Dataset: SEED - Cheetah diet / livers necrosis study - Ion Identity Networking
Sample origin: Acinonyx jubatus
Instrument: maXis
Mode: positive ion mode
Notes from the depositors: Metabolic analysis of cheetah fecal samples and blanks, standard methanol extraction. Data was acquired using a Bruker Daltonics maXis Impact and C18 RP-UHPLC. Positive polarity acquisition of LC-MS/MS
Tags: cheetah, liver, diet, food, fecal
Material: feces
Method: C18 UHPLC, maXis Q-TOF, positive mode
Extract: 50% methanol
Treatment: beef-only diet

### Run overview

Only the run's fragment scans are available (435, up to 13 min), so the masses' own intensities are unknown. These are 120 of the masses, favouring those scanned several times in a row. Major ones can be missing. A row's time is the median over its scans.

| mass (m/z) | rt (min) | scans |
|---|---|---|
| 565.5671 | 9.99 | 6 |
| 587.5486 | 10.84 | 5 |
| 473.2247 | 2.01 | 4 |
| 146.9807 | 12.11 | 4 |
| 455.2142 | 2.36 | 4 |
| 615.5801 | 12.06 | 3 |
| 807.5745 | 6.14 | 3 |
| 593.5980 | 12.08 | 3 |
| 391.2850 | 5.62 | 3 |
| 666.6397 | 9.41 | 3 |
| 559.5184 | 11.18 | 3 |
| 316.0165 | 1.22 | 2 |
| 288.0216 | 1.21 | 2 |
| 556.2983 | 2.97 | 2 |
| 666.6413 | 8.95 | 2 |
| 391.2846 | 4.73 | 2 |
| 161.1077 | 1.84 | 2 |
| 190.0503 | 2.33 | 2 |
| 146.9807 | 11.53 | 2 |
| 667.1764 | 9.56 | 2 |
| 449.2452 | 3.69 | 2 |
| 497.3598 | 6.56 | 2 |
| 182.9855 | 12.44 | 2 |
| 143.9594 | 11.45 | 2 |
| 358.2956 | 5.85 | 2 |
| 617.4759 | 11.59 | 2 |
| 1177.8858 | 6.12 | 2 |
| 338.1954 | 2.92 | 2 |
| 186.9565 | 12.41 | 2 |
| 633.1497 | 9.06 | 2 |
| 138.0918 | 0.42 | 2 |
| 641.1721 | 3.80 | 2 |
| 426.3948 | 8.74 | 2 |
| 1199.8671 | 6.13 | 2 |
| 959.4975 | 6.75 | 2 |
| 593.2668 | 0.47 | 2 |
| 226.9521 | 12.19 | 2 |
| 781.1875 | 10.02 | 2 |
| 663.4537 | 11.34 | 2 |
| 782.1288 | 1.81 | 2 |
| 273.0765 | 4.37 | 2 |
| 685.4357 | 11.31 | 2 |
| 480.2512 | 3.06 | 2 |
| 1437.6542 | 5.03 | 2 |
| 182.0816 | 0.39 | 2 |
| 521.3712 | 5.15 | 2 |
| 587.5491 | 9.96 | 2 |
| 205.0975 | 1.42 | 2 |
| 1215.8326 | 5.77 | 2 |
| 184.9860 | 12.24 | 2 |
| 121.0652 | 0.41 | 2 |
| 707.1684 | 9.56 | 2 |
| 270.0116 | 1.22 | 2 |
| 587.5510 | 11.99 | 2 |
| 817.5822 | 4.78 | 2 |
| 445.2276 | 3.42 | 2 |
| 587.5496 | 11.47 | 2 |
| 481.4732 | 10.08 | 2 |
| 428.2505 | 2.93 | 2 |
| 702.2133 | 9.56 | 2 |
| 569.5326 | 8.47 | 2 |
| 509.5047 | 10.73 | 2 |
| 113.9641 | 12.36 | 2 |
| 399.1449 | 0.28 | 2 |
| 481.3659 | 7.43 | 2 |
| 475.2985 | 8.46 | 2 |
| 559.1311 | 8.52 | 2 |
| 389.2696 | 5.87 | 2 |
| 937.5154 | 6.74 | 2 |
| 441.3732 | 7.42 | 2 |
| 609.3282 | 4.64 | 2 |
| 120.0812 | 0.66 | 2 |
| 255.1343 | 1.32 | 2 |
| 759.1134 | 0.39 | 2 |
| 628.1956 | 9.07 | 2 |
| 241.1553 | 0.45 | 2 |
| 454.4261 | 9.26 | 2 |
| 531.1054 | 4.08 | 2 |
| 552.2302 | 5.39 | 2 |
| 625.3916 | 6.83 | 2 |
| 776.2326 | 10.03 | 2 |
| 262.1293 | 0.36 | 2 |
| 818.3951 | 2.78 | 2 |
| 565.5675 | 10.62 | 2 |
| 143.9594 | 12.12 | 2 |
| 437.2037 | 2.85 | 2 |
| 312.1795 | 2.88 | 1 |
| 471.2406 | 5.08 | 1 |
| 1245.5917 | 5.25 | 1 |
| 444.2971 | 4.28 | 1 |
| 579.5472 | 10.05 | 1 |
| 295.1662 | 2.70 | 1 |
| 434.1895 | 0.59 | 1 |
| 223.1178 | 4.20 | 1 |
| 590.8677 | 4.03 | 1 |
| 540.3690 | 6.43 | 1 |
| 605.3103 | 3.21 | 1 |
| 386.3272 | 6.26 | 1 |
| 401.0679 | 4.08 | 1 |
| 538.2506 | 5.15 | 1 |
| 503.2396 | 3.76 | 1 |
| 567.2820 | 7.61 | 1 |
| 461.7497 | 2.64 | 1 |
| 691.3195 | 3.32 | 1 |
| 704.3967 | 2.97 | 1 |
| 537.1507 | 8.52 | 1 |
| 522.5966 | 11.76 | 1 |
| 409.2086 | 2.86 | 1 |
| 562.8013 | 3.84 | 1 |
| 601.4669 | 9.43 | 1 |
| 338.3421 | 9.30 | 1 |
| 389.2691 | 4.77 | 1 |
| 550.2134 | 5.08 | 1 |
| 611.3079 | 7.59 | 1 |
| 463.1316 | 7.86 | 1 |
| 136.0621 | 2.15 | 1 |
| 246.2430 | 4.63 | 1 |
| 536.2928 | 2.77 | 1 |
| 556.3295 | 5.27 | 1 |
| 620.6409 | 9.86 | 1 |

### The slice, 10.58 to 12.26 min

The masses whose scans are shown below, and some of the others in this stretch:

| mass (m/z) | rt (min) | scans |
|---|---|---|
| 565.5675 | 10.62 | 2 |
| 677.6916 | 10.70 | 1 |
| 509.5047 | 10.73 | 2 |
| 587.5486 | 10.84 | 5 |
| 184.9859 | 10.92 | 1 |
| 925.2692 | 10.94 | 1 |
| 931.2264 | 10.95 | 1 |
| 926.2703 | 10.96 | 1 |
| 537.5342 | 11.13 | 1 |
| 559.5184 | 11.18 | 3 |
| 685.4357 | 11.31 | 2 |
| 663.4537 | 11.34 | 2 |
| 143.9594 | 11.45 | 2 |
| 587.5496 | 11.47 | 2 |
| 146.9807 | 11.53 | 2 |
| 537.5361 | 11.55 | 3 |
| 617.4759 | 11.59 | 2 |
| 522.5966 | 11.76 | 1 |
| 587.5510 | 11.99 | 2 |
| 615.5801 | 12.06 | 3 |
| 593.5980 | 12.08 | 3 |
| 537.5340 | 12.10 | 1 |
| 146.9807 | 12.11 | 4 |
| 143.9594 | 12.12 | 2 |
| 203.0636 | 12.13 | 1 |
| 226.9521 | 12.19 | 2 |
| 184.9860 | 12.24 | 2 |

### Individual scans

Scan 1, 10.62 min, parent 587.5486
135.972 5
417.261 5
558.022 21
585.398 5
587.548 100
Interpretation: The ion is C36H72N2NaO2+. This ion alone may not settle the call.

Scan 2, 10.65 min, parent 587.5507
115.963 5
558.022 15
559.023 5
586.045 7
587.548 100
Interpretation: The ion is C36H72N2NaO2+. This ion alone may not settle the call.

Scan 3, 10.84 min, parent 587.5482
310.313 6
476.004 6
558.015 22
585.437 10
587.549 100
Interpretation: The ion is C36H72N2NaO2+. This ion alone may not settle the call.

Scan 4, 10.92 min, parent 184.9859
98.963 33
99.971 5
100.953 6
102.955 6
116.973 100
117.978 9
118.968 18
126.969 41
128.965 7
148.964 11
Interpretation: Likely inorganic or metal-containing ion. Confidence 0.80.

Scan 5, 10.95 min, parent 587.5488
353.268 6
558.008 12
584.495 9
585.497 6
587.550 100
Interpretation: The ion is C36H72N2NaO2+. This ion alone may not settle the call.

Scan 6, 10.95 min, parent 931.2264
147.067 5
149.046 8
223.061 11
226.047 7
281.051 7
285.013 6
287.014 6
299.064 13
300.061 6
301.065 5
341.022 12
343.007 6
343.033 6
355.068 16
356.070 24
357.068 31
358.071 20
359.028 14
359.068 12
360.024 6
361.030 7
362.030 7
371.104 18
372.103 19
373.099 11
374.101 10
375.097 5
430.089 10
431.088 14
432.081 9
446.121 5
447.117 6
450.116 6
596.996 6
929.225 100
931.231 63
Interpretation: By mass alone: 149.046 C6H5N4O+, 147.067 C7H7N4+.

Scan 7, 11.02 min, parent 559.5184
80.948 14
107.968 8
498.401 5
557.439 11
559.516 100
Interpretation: Likely inorganic or metal-containing ion. Confidence 0.80.

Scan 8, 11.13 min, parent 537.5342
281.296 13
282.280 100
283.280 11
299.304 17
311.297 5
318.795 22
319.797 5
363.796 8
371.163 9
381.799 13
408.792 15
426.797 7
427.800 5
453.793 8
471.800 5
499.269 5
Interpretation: [M+H]+ of C34H68N2O2; a weak lead is N-[2-(hexadecanoylamino)ethyl]hexadecanamide, CCCCCCCCCCCCCCCC(=O)NCCNC(=O)CCCCCCCCCCCCCCC or something close to it. Confidence 0.64. Likely class: Fatty Acyls.
Assigned peaks:
  281.296 C18H37N2+
  282.280 C18H36NO+

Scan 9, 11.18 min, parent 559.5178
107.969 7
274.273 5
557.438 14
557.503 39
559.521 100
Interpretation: The ion is C34H68N2NaO2+. This ion alone may not settle the call.

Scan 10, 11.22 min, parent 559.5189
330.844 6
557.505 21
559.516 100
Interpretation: Likely inorganic or metal-containing ion. A better scan would help confirm this. Confidence 0.78.

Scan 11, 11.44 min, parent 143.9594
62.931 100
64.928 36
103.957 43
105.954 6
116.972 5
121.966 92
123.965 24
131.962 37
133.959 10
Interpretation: Likely inorganic or metal-containing ion. Confidence 0.80.

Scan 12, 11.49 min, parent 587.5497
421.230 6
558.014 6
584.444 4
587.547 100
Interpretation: Likely inorganic or metal-containing ion. A better scan would help confirm this. Confidence 0.78.

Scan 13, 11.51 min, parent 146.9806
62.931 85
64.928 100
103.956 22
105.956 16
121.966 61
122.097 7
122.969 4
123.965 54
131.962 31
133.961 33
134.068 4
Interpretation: Likely inorganic or metal-containing ion. Confidence 0.80.

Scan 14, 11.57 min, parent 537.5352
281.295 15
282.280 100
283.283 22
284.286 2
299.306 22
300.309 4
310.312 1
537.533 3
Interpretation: [M+H]+ of C34H68N2O2; a weak lead is N-[2-(hexadecanoylamino)ethyl]hexadecanamide, CCCCCCCCCCCCCCCC(=O)NCCNC(=O)CCCCCCCCCCCCCCC or something close to it. Confidence 0.68. Likely class: Fatty Acyls.
Assigned peaks:
  281.295 C18H37N2+
  282.280 C18H36NO+
  299.306 C18H39N2O+
  537.533 C34H69N2O2+ precursor

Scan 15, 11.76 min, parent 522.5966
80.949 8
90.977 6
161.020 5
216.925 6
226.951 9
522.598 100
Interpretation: Tentative composition C36H76N+.

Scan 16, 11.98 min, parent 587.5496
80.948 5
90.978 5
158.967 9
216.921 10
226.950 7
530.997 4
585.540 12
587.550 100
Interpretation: Likely inorganic or metal-containing ion. Confidence 0.80.

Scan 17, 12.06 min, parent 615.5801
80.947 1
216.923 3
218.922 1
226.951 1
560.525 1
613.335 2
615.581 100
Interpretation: The ion is C38H76N2NaO2+. This ion alone may not settle the call.

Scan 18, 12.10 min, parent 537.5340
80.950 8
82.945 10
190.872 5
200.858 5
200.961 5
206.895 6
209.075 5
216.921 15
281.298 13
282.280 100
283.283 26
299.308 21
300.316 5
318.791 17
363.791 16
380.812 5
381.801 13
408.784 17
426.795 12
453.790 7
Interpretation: [M+H]+ of C34H68N2O2; a weak lead is N-[2-(hexadecanoylamino)ethyl]hexadecanamide, CCCCCCCCCCCCCCCC(=O)NCCNC(=O)CCCCCCCCCCCCCCC or something close to it.

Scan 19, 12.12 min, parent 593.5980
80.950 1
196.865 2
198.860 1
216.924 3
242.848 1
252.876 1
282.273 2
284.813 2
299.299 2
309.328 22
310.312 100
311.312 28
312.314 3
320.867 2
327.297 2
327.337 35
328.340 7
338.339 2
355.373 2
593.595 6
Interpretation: Tentative composition C38H77N2O2+. The call may need more than this one scan. Confidence 0.81.
Assigned peaks:
  309.328 C20H41N2+
  310.312 C20H40NO+
  327.337 C20H43N2O+
  593.595 C38H77N2O2+ precursor
Candidates for C38H76N2O2 [M+H]+, with the chance of each:
  CCCCCCCCCCCCCCCCCC(=O)NCCNC(=O)CCCCCCCCCCCCCCCCC, p=52%
  N-(2-aminoethyl)-N-octadecanoyloctadecanamide, CCCCCCCCCCCCCCCCCC(=O)N(CCN)C(=O)CCCCCCCCCCCCCCCCC, p=3%
  other, p=45%

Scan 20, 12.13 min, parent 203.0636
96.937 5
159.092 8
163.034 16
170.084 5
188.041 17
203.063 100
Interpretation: The ion is C11H11N2S+. Confidence 0.97.
Assigned peaks:
  159.092 C10H11N2+ (loss of CS)
  163.034 C8H7N2S+ (loss of C3H4)
  170.084 C11H10N2+•
  188.041 C10H8N2S+•
  203.063 C11H11N2S+ precursor
Candidates for C11H10N2S [M+H]+, with the chance of each:
  1,6-dimethyl-[1,3]thiazolo[3,2-a]benzimidazole, Cc1ccc2c(c1)nc1scc(C)n12, p=13%
  Cc1ccc2nc3scc(C)n3c2c1 (in silico), p=5%
  other, p=82%

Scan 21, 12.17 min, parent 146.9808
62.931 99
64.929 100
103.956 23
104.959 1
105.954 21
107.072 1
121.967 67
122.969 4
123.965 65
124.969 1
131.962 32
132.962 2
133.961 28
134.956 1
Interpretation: Likely inorganic or metal-containing ion. Confidence 0.80.

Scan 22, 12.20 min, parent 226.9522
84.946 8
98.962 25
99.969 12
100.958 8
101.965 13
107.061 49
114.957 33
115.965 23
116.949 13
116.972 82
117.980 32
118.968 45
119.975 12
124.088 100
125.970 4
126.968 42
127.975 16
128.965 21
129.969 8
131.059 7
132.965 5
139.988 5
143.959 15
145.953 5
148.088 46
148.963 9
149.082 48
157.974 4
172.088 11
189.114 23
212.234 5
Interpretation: Likely salt cluster ion. A better scan would help confirm this. Confidence 0.64.

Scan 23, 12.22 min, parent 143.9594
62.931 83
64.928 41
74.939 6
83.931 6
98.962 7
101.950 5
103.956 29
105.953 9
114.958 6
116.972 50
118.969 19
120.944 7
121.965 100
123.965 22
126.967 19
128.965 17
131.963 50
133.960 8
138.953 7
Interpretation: Likely inorganic or metal-containing ion. Confidence 0.80.

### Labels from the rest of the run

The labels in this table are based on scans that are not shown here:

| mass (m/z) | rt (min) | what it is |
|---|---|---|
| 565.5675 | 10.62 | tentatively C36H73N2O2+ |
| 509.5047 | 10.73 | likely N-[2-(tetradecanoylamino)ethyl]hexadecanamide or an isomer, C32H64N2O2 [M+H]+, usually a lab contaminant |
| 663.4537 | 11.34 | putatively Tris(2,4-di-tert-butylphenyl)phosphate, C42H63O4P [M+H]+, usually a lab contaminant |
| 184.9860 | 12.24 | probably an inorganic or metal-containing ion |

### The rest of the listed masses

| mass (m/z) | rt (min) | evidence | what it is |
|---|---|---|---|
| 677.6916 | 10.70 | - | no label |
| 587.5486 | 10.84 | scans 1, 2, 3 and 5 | probably C36H72N2NaO2+ |
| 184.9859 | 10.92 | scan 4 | probably an inorganic or metal-containing ion |
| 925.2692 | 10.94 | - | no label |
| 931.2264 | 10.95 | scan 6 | no label |
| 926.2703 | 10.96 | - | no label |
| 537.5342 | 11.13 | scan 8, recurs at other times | tentatively N-[2-(hexadecanoylamino)ethyl]hexadecanamide or an isomer, C34H68N2O2 [M+H]+, usually a lab contaminant (perhaps background, or a peak's tail) |
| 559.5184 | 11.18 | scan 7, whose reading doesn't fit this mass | no label |
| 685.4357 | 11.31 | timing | probably [M+Na]+ of the molecule that gives 663.4537 (putatively Tris(2,4-di-tert-butylphenyl)phosphate), usually a lab contaminant |
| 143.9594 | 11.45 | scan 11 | probably an inorganic or metal-containing ion |
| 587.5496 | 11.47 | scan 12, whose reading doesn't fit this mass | no label |
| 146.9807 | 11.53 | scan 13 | probably an inorganic or metal-containing ion |
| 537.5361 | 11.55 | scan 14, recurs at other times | tentatively N-[2-(hexadecanoylamino)ethyl]hexadecanamide or an isomer, C34H68N2O2 [M+H]+, usually a lab contaminant (perhaps background, or a peak's tail) |
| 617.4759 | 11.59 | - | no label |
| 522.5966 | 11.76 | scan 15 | tentatively C36H76N+ |
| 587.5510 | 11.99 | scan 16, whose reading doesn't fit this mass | no label |
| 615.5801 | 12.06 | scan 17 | probably C38H76N2NaO2+ |
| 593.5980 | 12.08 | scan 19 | tentatively C38H77N2O2+ |
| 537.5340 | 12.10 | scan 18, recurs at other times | tentatively N-[2-(hexadecanoylamino)ethyl]hexadecanamide or an isomer, C34H68N2O2 [M+H]+, usually a lab contaminant (perhaps background, or a peak's tail) |
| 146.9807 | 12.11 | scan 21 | probably an inorganic or metal-containing ion |
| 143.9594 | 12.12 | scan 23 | probably an inorganic or metal-containing ion |
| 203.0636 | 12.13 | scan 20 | C11H11N2S+ |
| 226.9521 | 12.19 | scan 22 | probably a salt cluster ion |

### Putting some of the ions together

- At 11.34 min, 2 masses probably come from one molecule, putatively Tris(2,4-di-tert-butylphenyl)phosphate (C42H63O4P), usually a lab contaminant: 663.4537 [M+H]+ and 685.4357 [M+Na]+.